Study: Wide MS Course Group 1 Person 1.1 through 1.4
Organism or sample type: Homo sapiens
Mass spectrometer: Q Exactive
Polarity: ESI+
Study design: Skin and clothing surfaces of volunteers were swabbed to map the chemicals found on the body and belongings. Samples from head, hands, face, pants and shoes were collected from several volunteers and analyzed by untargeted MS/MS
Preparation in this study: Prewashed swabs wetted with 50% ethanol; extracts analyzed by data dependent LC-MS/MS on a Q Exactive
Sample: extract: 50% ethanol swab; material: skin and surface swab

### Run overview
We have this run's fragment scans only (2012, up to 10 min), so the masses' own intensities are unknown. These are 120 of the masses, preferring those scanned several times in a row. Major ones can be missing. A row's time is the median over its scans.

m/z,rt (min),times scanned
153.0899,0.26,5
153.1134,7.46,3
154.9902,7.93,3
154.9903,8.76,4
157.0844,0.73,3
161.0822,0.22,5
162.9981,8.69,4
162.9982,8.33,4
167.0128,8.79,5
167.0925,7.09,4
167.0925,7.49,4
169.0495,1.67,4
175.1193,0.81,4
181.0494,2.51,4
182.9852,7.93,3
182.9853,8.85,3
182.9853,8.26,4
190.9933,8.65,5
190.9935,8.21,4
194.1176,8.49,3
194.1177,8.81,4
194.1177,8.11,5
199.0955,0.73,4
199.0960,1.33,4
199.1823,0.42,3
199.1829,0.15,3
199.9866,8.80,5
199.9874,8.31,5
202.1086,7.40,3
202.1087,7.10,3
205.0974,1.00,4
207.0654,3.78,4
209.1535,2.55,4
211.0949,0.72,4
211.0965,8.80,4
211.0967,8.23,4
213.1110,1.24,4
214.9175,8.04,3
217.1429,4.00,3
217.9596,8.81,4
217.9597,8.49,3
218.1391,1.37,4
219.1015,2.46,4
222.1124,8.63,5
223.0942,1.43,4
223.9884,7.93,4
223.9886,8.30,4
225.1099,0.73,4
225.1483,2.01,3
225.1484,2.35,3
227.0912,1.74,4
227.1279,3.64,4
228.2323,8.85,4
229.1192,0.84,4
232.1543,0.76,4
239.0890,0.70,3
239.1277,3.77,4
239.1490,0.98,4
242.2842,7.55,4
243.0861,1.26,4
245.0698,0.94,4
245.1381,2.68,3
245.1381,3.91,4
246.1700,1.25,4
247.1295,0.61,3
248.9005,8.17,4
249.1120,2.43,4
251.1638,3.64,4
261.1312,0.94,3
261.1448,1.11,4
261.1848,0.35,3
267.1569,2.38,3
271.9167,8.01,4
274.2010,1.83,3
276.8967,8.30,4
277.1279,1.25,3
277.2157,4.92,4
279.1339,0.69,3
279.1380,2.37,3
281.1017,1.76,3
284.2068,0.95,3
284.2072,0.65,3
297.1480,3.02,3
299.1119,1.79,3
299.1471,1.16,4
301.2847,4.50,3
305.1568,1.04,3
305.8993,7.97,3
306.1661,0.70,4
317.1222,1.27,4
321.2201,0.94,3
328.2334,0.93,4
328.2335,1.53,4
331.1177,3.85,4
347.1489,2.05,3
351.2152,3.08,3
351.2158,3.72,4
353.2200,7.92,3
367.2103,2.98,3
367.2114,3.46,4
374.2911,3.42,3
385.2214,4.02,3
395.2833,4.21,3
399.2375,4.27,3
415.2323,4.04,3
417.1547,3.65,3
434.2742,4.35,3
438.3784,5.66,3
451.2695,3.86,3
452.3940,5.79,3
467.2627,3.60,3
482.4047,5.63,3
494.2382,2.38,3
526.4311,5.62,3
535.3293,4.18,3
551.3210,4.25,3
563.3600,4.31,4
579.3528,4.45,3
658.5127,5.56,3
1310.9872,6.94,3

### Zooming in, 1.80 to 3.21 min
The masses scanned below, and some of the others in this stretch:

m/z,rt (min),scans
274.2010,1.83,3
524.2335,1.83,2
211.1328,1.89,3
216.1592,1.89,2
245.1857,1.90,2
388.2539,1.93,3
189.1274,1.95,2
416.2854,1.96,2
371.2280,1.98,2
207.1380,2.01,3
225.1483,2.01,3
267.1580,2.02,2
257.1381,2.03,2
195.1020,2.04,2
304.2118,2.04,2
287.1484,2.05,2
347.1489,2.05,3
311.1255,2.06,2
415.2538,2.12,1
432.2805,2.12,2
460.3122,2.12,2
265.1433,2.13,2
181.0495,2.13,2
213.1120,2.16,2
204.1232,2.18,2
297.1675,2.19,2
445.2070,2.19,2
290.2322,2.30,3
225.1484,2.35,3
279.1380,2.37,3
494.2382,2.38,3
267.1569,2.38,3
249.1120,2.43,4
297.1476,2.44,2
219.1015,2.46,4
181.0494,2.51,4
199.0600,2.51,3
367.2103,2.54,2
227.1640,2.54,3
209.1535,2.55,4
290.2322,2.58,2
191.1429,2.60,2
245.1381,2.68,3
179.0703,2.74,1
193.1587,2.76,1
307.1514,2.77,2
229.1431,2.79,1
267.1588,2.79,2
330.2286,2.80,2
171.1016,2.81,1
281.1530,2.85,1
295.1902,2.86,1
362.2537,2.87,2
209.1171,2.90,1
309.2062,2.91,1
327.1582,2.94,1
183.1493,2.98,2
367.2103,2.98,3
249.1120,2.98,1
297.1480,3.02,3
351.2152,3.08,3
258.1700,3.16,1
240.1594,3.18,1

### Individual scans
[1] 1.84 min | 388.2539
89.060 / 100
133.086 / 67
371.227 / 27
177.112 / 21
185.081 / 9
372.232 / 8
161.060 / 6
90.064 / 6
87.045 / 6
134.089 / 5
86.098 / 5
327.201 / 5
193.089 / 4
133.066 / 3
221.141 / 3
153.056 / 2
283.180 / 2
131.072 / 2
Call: Likely Octaethylene glycol, OCCOCCOCCOCCOCCOCCOCCOCCO (C16H34O9, [M+NH4]+).
Peak formulas, by exact mass:
  m/z 87.045 C4H7O2+
  m/z 89.060 C4H9O2+ (*CCOCCO)
  m/z 133.086 C6H13O3+ (*CCOCCOCCO)
  m/z 161.060 C10H9O2+
  m/z 177.112 C8H17O4+ (*CCOCCOCCOCCO)
  m/z 185.081 C9H13O4+
  m/z 327.201 C14H31O8+ (*OCCOCCOCCOCCOCCOCCOCCO)
  m/z 371.227 C16H35O9+ (loss of NH3)
Ranked candidates for C16H34O9 [M+NH4]+:
  Octaethylene glycol, OCCOCCOCCOCCOCCOCCOCCOCCO, p=89%
  not listed, p=11%

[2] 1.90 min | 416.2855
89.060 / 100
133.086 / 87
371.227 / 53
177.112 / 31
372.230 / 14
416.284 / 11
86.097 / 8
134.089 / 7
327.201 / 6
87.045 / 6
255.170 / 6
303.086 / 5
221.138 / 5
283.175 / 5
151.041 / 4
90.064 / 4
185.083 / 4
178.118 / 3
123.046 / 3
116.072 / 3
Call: Ion C18H42NO9+, likely [M+NH4]+ of C18H38O9; structure open. Likely class: Organooxygen compounds.
Peak formulas, by exact mass:
  m/z 89.060 C4H9O2+
  m/z 133.086 C6H13O3+
  m/z 177.112 C8H17O4+
  m/z 221.138 C10H21O5+
  m/z 283.175 C12H27O7+
  m/z 327.201 C14H31O8+ (loss of C4H11NO)
  m/z 371.227 C16H35O9+ (loss of C2H7N)
  m/z 416.284 precursor
Ranked candidates for C18H38O9 [M+NH4]+:
  3,6,9,12,15,18,21,24-octaoxahexacosan-1-ol, CCOCCOCCOCCOCCOCCOCCOCCOCCO, p=41%
  not listed, p=59%

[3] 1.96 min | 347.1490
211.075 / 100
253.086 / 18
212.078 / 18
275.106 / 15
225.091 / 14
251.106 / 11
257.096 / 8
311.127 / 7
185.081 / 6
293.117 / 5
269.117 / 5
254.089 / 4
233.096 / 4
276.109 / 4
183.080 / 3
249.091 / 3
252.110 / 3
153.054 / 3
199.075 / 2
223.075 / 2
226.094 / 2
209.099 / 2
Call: [M+H]+ of C19H22O6; a weak lead is Oc1ccc2cc1-c1cc(ccc1O)CC(O)C(O)CC(O)C(O)C2 or something close to it.
Peak formulas, by exact mass:
  m/z 185.081 C9H13O4+
  m/z 211.075 C14H11O2+
  m/z 225.091 C15H13O2+
  m/z 251.106 C17H15O2+
  m/z 253.086 C16H13O3+
  m/z 257.096 C19H13O+
  m/z 269.117 C17H17O3+ (loss of C2H6O3)
  m/z 275.106 C19H15O2+
  m/z 293.117 C19H17O3+ (loss of 3 H2O)
  m/z 311.127 C19H19O4+ (loss of 2 H2O)
Ranked candidates for C19H22O6 [M+H]+:
  Oc1ccc2cc1-c1cc(ccc1O)CC(O)C(O)CC(O)C(O)C2, p=35%
  Oc1ccc2cc1-c1cc(ccc1O)CC(O)C(O)C(O)CC(O)C2, p=11%
  not listed, p=54%

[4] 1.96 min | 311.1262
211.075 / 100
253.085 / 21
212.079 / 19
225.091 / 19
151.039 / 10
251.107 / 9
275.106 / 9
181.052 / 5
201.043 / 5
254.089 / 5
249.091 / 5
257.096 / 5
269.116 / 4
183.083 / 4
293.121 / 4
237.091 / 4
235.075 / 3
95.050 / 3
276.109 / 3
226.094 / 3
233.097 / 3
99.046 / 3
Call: Best ion formula, uncertain: C19H19O4+. The call may need more than this one scan.
Peak formulas, by exact mass:
  m/z 151.039 C8H7O3+
  m/z 211.075 C14H11O2+
  m/z 225.091 C15H13O2+ (loss of C4H6O2)
  m/z 249.091 C17H13O2+ (loss of C2H6O2)
  m/z 251.107 C17H15O2+ (loss of C2H4O2)
  m/z 253.085 C16H13O3+ (loss of C3H6O)
  m/z 257.096 C19H13O+ (loss of 3 H2O)
  m/z 269.116 C17H17O3+ (loss of C2H2O)
  m/z 275.106 C19H15O2+ (loss of 2 H2O)

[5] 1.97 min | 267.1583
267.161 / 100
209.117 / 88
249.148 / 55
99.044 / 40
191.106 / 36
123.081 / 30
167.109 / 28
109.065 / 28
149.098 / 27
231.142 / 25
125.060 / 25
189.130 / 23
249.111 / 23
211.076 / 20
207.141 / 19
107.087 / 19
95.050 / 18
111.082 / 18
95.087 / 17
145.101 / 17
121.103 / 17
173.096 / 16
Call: Neutral losses: H2O to 249.148. Candidate ion formulas, none certain: C15H23O4+, score 0.84. If C15H23O4+: assigned product ions: 249.148 C15H21O3+, 209.117 C12H17O3+, 191.106 C12H15O2+, 173.096 C12H13O+, 145.101 C11H13+, 125.060 C7H9O2+, 109.065 C7H9O+, 99.044 C5H7O2+, 95.050 C6H7O+. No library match.

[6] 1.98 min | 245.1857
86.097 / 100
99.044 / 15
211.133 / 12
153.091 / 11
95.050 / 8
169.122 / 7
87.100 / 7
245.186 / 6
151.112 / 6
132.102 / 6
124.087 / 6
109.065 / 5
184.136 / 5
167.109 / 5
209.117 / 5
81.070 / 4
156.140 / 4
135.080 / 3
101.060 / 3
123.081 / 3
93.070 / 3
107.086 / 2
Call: Ion C12H25N2O3+, likely [M+H]+ of C12H24N2O3; structure open.
Peak formulas, by exact mass:
  m/z 81.070 C6H9+
  m/z 86.097 C5H12N+
  m/z 95.050 C6H7O+
  m/z 99.044 C5H7O2+
  m/z 109.065 C7H9O+
  m/z 132.102 C6H14NO2+
  m/z 151.112 C10H15O+
  m/z 153.091 C9H13O2+
  m/z 169.122 C10H17O2+ (loss of C2H8N2O)
  m/z 245.186 precursor
Ranked candidates for C12H24N2O3 [M+H]+:
  H-Leu-Ile-OH, CCC(C)C(NC(=O)C(N)CC(C)C)C(=O)O, p=6%
  Leucylleucine, CC(C)CC(N)C(=O)NC(CC(C)C)C(=O)O, p=5%
  not listed, p=89%

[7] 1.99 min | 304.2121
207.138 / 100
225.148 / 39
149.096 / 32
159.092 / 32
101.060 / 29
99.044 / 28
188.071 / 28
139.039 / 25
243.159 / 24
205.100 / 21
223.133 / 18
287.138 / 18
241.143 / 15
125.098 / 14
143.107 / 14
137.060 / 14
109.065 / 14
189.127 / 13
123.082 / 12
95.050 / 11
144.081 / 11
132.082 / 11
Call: Ion C15H30NO5+, likely [M+NH4]+ of C15H26O5; structure open. A better scan would help confirm this.
Peak formulas, by exact mass:
  m/z 95.050 C6H7O+
  m/z 99.044 C5H7O2+
  m/z 101.060 C5H9O2+
  m/z 109.065 C7H9O+
  m/z 137.060 C8H9O2+
  m/z 139.039 C7H7O3+
  m/z 143.107 C8H15O2+
  m/z 149.096 C10H13O+
  m/z 189.127 C13H17O+
  m/z 207.138 C13H19O2+
  m/z 223.133 C13H19O3+
  m/z 225.148 C13H21O3+
  m/z 241.143 C13H21O4+
  m/z 243.159 C13H23O4+ (loss of C2H7NO)

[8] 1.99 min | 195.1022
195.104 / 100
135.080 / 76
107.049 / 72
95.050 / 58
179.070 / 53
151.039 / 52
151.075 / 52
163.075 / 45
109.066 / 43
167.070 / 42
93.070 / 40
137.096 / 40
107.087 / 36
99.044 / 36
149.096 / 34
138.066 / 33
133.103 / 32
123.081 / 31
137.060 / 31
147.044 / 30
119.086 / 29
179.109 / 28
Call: Neutral losses: C2H4 to 167.070, CH4O to 163.075, CH2O2 to 149.096. Candidate ion formulas, none certain: C11H15O3+, score 0.80. If C11H15O3+: fragment formulas: 179.070 C10H11O3+, 167.070 C9H11O3+, 163.075 C10H11O2+, 151.075 C9H11O2+, 151.039 C8H7O3+, 149.096 C10H13O+, 147.044 C9H7O2+, 137.096 C9H13O+, 137.060 C8H9O2+, 119.086 C9H11+, 107.049 C7H7O+, 99.044 C5H7O2+, 95.050 C6H7O+, 93.070 C7H9+. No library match. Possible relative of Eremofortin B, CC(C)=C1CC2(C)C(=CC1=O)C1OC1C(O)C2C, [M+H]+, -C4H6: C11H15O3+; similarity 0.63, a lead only.

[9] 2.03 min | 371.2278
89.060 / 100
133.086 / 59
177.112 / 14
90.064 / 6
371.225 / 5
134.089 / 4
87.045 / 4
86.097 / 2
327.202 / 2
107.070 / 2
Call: Comes out with scan 1, and together they fit one molecule, C16H34O9, as [M+NH4]+ there and [M+H]+ here. [M+H]+ of C16H34O9: Octaethylene glycol, OCCOCCOCCOCCOCCOCCOCCOCCO. Likely class: Organooxygen compounds.
Peak formulas, by exact mass:
  m/z 87.045 C4H7O2+
  m/z 89.060 C4H9O2+ (*CCOCCO)
  m/z 133.086 C6H13O3+ (*CCOCCOCCO)
  m/z 177.112 C8H17O4+ (*CCOCCOCCOCCO)
  m/z 371.225 precursor
Ranked candidates for C16H34O9 [M+H]+:
  Octaethylene glycol, OCCOCCOCCOCCOCCOCCOCCOCCO, p=92%
  not listed, p=8%

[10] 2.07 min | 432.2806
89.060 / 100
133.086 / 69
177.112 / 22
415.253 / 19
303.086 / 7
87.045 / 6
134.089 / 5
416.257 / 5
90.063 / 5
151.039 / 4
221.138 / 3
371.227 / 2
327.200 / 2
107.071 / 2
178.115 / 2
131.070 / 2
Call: Likely Nonaethylene glycol, OCCOCCOCCOCCOCCOCCOCCOCCOCCO (C18H38O10, [M+NH4]+). Likely class: Organooxygen compounds.
Peak formulas, by exact mass:
  m/z 87.045 C4H7O2+
  m/z 89.060 C4H9O2+ (*CCOCCO)
  m/z 133.086 C6H13O3+ (*CCOCCOCCO)
  m/z 151.039 C8H7O3+
  m/z 177.112 C8H17O4+ (*CCOCCOCCOCCO)
  m/z 415.253 C18H39O10+ (loss of NH3)
Ranked candidates for C18H38O10 [M+NH4]+:
  Nonaethylene glycol, OCCOCCOCCOCCOCCOCCOCCOCCOCCO, p=87%
  not listed, p=13%

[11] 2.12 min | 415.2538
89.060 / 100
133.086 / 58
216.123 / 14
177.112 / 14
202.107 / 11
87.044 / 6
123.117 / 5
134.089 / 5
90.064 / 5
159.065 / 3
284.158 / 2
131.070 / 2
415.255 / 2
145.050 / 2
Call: Elutes with scan 10, and together they fit one molecule, C18H38O10, as [M+NH4]+ there and [M+H]+ here. [M+H]+ of C18H38O10. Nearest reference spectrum Nonaethylene glycol, C(COCCOCCO)OCCOCCOCCOCCOCCOCCO; the fit is partial, so an isomer is as likely.
Peak formulas, by exact mass:
  m/z 87.044 C4H7O2+
  m/z 89.060 C4H9O2+
  m/z 131.070 C6H11O3+
  m/z 133.086 C6H13O3+
  m/z 177.112 C8H17O4+
  m/z 415.255 precursor

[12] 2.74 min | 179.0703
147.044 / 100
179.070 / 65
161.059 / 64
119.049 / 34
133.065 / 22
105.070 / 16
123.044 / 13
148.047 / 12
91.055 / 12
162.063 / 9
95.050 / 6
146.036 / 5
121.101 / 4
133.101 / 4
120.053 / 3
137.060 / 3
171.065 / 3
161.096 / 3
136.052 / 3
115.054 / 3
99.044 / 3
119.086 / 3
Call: C10H10O3, seen as [M+H]+. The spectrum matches Coniferyl aldehyde, COc1cc(C=CC=O)ccc1O (MSI level 2). No standard was run, so an isomer is possible.
Peak formulas, by exact mass:
  m/z 91.055 C7H7+ benzyl/tropylium
  m/z 95.050 C6H7O+ (loss of C4H4O2)
  m/z 105.070 C8H9+ (loss of C2H2O3)
  m/z 115.054 C9H7+ (loss of CH2O2 + H2O)
  m/z 119.049 C8H7O+ (loss of C2H4O2)
  m/z 123.044 C7H7O2+ (*c1ccc(O)c(OC)c1)
  m/z 133.065 C9H9O+ (loss of CH2O2)
  m/z 137.060 C8H9O2+ (loss of C2H2O)
  m/z 147.044 C9H7O2+ coumaroyl acylium
  m/z 161.059 C10H9O2+ (loss of H2O)
  m/z 179.070 precursor

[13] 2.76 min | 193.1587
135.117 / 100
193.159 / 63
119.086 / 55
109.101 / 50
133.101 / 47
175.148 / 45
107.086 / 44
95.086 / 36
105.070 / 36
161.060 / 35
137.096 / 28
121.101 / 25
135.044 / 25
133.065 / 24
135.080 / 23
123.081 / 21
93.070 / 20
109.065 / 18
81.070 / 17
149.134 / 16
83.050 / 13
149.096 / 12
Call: Ion formula C13H21O+; adduct and structure open.
Peak formulas, by exact mass:
  m/z 81.070 C6H9+
  m/z 83.050 C5H7O+
  m/z 93.070 C7H9+
  m/z 95.086 C7H11+ (loss of C6H10O)
  m/z 105.070 C8H9+ (loss of C5H12O)
  m/z 107.086 C8H11+ (loss of C5H10O)
  m/z 109.065 C7H9O+ (loss of C6H12)
  m/z 109.101 C8H13+ (loss of C5H8O)
  m/z 119.086 C9H11+ (loss of C4H10O)
  m/z 133.101 C10H13+ (loss of C3H8O)
  m/z 135.117 C10H15+ (loss of C3H6O)
  m/z 137.096 C9H13O+ (loss of C4H8)
  m/z 149.096 C10H13O+ (loss of C3H8)
  m/z 175.148 C13H19+ (loss of H2O)
  m/z 193.159 precursor

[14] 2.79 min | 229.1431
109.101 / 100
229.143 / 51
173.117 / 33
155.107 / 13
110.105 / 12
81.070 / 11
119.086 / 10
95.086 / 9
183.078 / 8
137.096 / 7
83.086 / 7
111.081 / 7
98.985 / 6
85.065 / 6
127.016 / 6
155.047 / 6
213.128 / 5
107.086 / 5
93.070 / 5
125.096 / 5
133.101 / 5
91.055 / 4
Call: Ion C12H21O4+, likely [M+H]+ of C12H20O4; structure open.
Peak formulas, by exact mass:
  m/z 81.070 C6H9+
  m/z 83.086 C6H11+
  m/z 85.065 C5H9O+
  m/z 91.055 C7H7+
  m/z 93.070 C7H9+
  m/z 95.086 C7H11+
  m/z 107.086 C8H11+
  m/z 109.101 C8H13+
  m/z 111.081 C7H11O+
  m/z 119.086 C9H11+
  m/z 133.101 C10H13+
  m/z 137.096 C9H13O+ (loss of C3H8O3)
  m/z 155.107 C9H15O2+ (loss of C3H6O2)
  m/z 173.117 C9H17O3+ (loss of C3H4O)
  m/z 229.143 precursor

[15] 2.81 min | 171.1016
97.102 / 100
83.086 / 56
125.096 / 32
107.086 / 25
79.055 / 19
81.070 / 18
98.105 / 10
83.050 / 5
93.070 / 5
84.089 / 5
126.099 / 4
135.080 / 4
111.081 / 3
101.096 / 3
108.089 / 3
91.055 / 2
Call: Ion formula C9H15O3+; adduct and structure open.
Peak formulas, by exact mass:
  m/z 79.055 C6H7+ (loss of C3H8O3)
  m/z 81.070 C6H9+ (loss of C3H6O3)
  m/z 83.050 C5H7O+ (loss of C4H8O2)
  m/z 83.086 C6H11+ (loss of C3H4O3)
  m/z 93.070 C7H9+ (loss of C2H6O3)
  m/z 97.102 C7H13+ (loss of C2H2O3)
  m/z 107.086 C8H11+ (loss of CH2O2 + H2O)

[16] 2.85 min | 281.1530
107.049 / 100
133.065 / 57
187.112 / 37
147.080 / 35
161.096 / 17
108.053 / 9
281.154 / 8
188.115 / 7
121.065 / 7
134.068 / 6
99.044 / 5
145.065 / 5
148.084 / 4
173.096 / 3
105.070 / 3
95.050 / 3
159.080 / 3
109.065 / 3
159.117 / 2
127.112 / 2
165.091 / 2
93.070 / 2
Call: Ion formula C19H21O2+; adduct and structure open.
Peak formulas, by exact mass:
  m/z 99.044 C5H7O2+
  m/z 107.049 C7H7O+
  m/z 121.065 C8H9O+
  m/z 133.065 C9H9O+
  m/z 145.065 C10H9O+
  m/z 147.080 C10H11O+
  m/z 161.096 C11H13O+
  m/z 187.112 C13H15O+ (loss of C6H6O)
  m/z 281.154 precursor

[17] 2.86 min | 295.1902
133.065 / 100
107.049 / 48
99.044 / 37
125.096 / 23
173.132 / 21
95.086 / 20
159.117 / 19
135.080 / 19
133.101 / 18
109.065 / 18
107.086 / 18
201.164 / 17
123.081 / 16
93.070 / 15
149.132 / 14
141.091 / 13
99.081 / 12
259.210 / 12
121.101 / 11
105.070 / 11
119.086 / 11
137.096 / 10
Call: Ion C17H27O4+, likely [M+H]+ of C17H26O4; structure open.
Peak formulas, by exact mass:
  m/z 93.070 C7H9+
  m/z 95.086 C7H11+
  m/z 99.044 C5H7O2+
  m/z 99.081 C6H11O+
  m/z 105.070 C8H9+
  m/z 107.049 C7H7O+
  m/z 107.086 C8H11+
  m/z 109.065 C7H9O+
  m/z 119.086 C9H11+
  m/z 133.065 C9H9O+
  m/z 133.101 C10H13+
  m/z 137.096 C9H13O+
  m/z 141.091 C8H13O2+
  m/z 149.132 C11H17+
  m/z 159.117 C12H15+
  m/z 173.132 C13H17+
  m/z 201.164 C15H21+ (loss of C2H6O4)

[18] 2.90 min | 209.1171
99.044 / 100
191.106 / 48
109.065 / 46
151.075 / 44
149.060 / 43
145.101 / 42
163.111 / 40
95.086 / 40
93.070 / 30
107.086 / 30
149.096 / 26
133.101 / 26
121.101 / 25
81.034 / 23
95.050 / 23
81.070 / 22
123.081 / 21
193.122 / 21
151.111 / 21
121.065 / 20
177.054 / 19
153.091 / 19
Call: Ion formula C12H17O3+; adduct and structure open.
Peak formulas, by exact mass:
  m/z 81.034 C5H5O+
  m/z 81.070 C6H9+
  m/z 93.070 C7H9+
  m/z 95.050 C6H7O+
  m/z 95.086 C7H11+
  m/z 99.044 C5H7O2+
  m/z 107.086 C8H11+
  m/z 109.065 C7H9O+
  m/z 121.065 C8H9O+ (loss of C4H8O2)
  m/z 133.101 C10H13+ (loss of C2H4O3)
  m/z 145.101 C11H13+ (loss of CH2O2 + H2O)
  m/z 149.060 C9H9O2+ (loss of C3H8O)
  m/z 149.096 C10H13O+ (loss of C2H4O2)
  m/z 151.075 C9H11O2+ (loss of C3H6O)
  m/z 151.111 C10H15O+ (loss of C2H2O2)
  m/z 153.091 C9H13O2+ (loss of C3H4O)
  m/z 163.111 C11H15O+ (loss of CH2O2)
  m/z 191.106 C12H15O2+ (loss of H2O)

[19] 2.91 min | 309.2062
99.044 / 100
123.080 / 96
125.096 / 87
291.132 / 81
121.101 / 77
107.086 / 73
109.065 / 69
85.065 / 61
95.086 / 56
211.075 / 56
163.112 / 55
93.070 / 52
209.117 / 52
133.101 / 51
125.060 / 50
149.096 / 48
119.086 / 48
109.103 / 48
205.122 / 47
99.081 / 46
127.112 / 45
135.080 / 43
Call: Ion formula C18H29O4+; adduct and structure open.
Peak formulas, by exact mass:
  m/z 85.065 C5H9O+
  m/z 93.070 C7H9+
  m/z 95.086 C7H11+
  m/z 99.044 C5H7O2+
  m/z 99.081 C6H11O+
  m/z 107.086 C8H11+
  m/z 109.065 C7H9O+
  m/z 119.086 C9H11+
  m/z 125.060 C7H9O2+
  m/z 127.112 C8H15O+
  m/z 133.101 C10H13+
  m/z 149.096 C10H13O+
  m/z 163.112 C11H15O+
  m/z 205.122 C13H17O2+
  m/z 209.117 C12H17O3+

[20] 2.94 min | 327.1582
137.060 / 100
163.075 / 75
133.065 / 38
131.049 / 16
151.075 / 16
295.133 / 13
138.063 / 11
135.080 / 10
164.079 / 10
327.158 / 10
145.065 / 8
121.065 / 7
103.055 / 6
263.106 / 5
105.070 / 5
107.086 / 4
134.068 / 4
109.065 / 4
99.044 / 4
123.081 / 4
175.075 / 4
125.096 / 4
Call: Ion formula C20H23O4+; adduct and structure open.
Peak formulas, by exact mass:
  m/z 103.055 C8H7+
  m/z 105.070 C8H9+
  m/z 107.086 C8H11+
  m/z 109.065 C7H9O+
  m/z 121.065 C8H9O+
  m/z 131.049 C9H7O+
  m/z 133.065 C9H9O+
  m/z 137.060 C8H9O2+
  m/z 145.065 C10H9O+
  m/z 151.075 C9H11O2+
  m/z 163.075 C10H11O2+
  m/z 263.106 C18H15O2+
  m/z 295.133 C19H19O3+ (loss of CH4O)
  m/z 327.158 precursor

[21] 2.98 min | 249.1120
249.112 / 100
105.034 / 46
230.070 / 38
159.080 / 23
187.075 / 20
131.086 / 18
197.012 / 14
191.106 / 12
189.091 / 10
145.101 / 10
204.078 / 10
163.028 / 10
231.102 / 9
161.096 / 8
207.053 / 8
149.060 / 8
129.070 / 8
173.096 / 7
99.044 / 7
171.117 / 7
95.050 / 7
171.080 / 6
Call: Ion formula C14H17O4+; adduct and structure open.
Peak formulas, by exact mass:
  m/z 95.050 C6H7O+
  m/z 99.044 C5H7O2+
  m/z 105.034 C7H5O+
  m/z 129.070 C10H9+
  m/z 131.086 C10H11+
  m/z 145.101 C11H13+
  m/z 149.060 C9H9O2+
  m/z 159.080 C11H11O+ (loss of C3H6O3)
  m/z 161.096 C11H13O+ (loss of C3H4O3)
  m/z 171.080 C12H11O+ (loss of C2H6O3)
  m/z 171.117 C13H15+ (loss of CH2O4)
  m/z 173.096 C12H13O+ (loss of C2H4O3)
  m/z 187.075 C12H11O2+ (loss of C2H6O2)
  m/z 189.091 C12H13O2+ (loss of C2H4O2)
  m/z 191.106 C12H15O2+ (loss of C2H2O2)
  m/z 204.078 C12H12O3+•
  m/z 231.102 C14H15O3+ (loss of H2O)
  m/z 249.112 precursor

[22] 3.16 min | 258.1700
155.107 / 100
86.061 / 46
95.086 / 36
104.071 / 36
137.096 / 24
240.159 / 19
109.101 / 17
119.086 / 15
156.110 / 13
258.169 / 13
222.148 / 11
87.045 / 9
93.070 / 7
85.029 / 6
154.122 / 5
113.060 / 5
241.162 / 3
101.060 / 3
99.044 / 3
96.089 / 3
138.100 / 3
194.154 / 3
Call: Ion C13H24NO4+, likely [M+H]+ of C13H23NO4; structure open.
Peak formulas, by exact mass:
  m/z 85.029 C4H5O2+
  m/z 86.061 C4H8NO+
  m/z 87.045 C4H7O2+
  m/z 93.070 C7H9+
  m/z 95.086 C7H11+
  m/z 104.071 C4H10NO2+
  m/z 109.101 C8H13+
  m/z 113.060 C6H9O2+
  m/z 119.086 C9H11+
  m/z 137.096 C9H13O+
  m/z 154.122 C9H16NO+
  m/z 155.107 C9H15O2+
  m/z 222.148 C13H20NO2+ (loss of 2 H2O)
  m/z 240.159 C13H22NO3+ (loss of H2O)
  m/z 258.169 precursor

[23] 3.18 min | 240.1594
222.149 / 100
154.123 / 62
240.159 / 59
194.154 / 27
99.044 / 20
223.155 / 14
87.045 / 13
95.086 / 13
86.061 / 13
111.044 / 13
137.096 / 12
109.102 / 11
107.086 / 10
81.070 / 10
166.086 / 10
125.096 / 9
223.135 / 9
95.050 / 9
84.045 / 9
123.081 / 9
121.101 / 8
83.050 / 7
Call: Elutes with scan 22, and the two masses fit one molecule, C13H23NO4, as [M+H]+ there and [M+H-H2O]+ here. So this ion is probably C13H22NO3+.
Peak formulas, by exact mass:
  m/z 81.070 C6H9+
  m/z 83.050 C5H7O+
  m/z 84.045 C4H6NO+
  m/z 86.061 C4H8NO+
  m/z 87.045 C4H7O2+
  m/z 95.050 C6H7O+
  m/z 95.086 C7H11+
  m/z 99.044 C5H7O2+
  m/z 107.086 C8H11+
  m/z 109.102 C8H13+
  m/z 111.044 C6H7O2+
  m/z 137.096 C9H13O+
  m/z 154.123 C9H16NO+ (loss of C4H6O2)
  m/z 166.086 C9H12NO2+ (loss of C4H10O)
  m/z 194.154 C12H20NO+ (loss of CH2O2)
  m/z 222.149 C13H20NO2+ (loss of H2O)
  m/z 240.159 precursor

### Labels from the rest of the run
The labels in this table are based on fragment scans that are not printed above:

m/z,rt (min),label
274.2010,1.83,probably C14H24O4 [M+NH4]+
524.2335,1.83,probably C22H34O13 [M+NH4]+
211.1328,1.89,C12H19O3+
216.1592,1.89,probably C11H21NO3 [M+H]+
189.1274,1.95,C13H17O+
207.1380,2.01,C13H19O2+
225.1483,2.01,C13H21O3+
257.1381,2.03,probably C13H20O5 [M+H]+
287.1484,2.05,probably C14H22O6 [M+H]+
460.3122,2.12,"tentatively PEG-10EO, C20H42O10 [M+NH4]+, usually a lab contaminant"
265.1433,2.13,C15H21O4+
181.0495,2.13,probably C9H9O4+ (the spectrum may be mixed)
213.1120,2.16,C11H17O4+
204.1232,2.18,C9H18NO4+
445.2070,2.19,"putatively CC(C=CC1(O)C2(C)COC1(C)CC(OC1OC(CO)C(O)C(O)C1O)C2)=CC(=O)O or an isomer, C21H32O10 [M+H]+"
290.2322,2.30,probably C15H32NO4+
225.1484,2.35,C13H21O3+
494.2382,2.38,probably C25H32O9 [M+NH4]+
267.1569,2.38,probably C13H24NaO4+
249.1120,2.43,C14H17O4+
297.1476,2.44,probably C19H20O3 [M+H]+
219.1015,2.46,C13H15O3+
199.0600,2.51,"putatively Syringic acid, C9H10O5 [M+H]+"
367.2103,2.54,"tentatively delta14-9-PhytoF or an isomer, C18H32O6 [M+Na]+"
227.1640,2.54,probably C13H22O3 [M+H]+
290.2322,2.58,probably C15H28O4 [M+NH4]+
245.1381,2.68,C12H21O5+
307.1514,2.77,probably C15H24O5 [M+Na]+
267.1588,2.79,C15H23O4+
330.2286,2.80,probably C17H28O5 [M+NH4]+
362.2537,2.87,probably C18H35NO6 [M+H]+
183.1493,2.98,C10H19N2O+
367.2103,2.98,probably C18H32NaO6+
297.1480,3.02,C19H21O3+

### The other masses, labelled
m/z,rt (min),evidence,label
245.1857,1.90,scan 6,probably C12H24N2O3 [M+H]+
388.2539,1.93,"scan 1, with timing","probably [M+NH4]+ of the molecule that gives 371.2280 (Octaethylene glycol), usually a lab contaminant"
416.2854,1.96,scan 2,"probably C18H38O9 [M+NH4]+, in a PEG-type series, so probably a contaminant"
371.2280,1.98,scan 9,"Octaethylene glycol, C16H34O9 [M+H]+, usually a lab contaminant"
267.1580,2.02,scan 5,unlabelled
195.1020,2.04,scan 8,unlabelled
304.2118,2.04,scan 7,probably C15H26O5 [M+NH4]+
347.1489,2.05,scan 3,"tentatively Oc1ccc2cc1-c1cc(ccc1O)CC(O)C(O)CC(O)C(O)C2 or an isomer, C19H22O6 [M+H]+"
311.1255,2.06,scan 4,tentatively C19H19O4+
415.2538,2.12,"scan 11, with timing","probably [M+H]+ of the molecule that gives 432.2805 (likely Nonaethylene glycol), usually a lab contaminant"
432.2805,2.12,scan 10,"likely Nonaethylene glycol, C18H38O10 [M+NH4]+, usually a lab contaminant"
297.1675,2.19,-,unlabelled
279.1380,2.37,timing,probably [M+H-H2O]+ of the molecule that gives 297.1476 (C19H20O3)
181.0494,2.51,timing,probably [M+H-H2O]+ of the molecule that gives 199.0600 (putatively Syringic acid)
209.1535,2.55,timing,probably [M+H-H2O]+ of the molecule that gives 227.1640 (C13H22O3)
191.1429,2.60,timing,probably [M+H-2H2O]+ of the molecule that gives 227.1640 (C13H22O3)
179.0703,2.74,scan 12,"putatively Coniferyl aldehyde, C10H10O3 [M+H]+"
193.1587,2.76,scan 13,C13H21O+
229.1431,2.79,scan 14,probably C12H20O4 [M+H]+
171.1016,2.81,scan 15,C9H15O3+
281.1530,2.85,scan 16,C19H21O2+
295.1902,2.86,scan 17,probably C17H26O4 [M+H]+
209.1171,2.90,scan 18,C12H17O3+
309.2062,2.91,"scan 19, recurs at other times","C18H29O4+ (perhaps background, or a peak's tail)"
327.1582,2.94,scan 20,C20H23O4+
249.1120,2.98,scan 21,C14H17O4+
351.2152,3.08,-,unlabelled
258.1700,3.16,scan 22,probably C13H23NO4 [M+H]+
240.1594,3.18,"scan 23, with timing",probably [M+H-H2O]+ of the molecule that gives 258.1700 (C13H23NO4)

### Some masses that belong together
- At 1.98 min, 2 masses probably come from one molecule, Octaethylene glycol (C16H34O9), usually a lab contaminant: 371.2280 [M+H]+ and 388.2539 [M+NH4]+.
- At 2.12 min, 2 masses probably come from one molecule, likely Nonaethylene glycol (C18H38O10), usually a lab contaminant: 432.2805 [M+NH4]+ and 415.2538 [M+H]+.
- At 2.44 min, 2 masses probably come from one molecule, C19H20O3: 297.1476 [M+H]+ and 279.1380 [M+H-H2O]+.
- At 2.51 min, 2 masses probably come from one molecule, putatively Syringic acid (C9H10O5): 199.0600 [M+H]+ and 181.0494 [M+H-H2O]+.
- At 2.54 min, 3 masses probably come from one molecule, C13H22O3: 227.1640 [M+H]+, 209.1535 [M+H-H2O]+ and 191.1429 [M+H-2H2O]+.
- At 3.16 min, 2 masses probably come from one molecule, C13H23NO4: 258.1700 [M+H]+ and 240.1594 [M+H-H2O]+.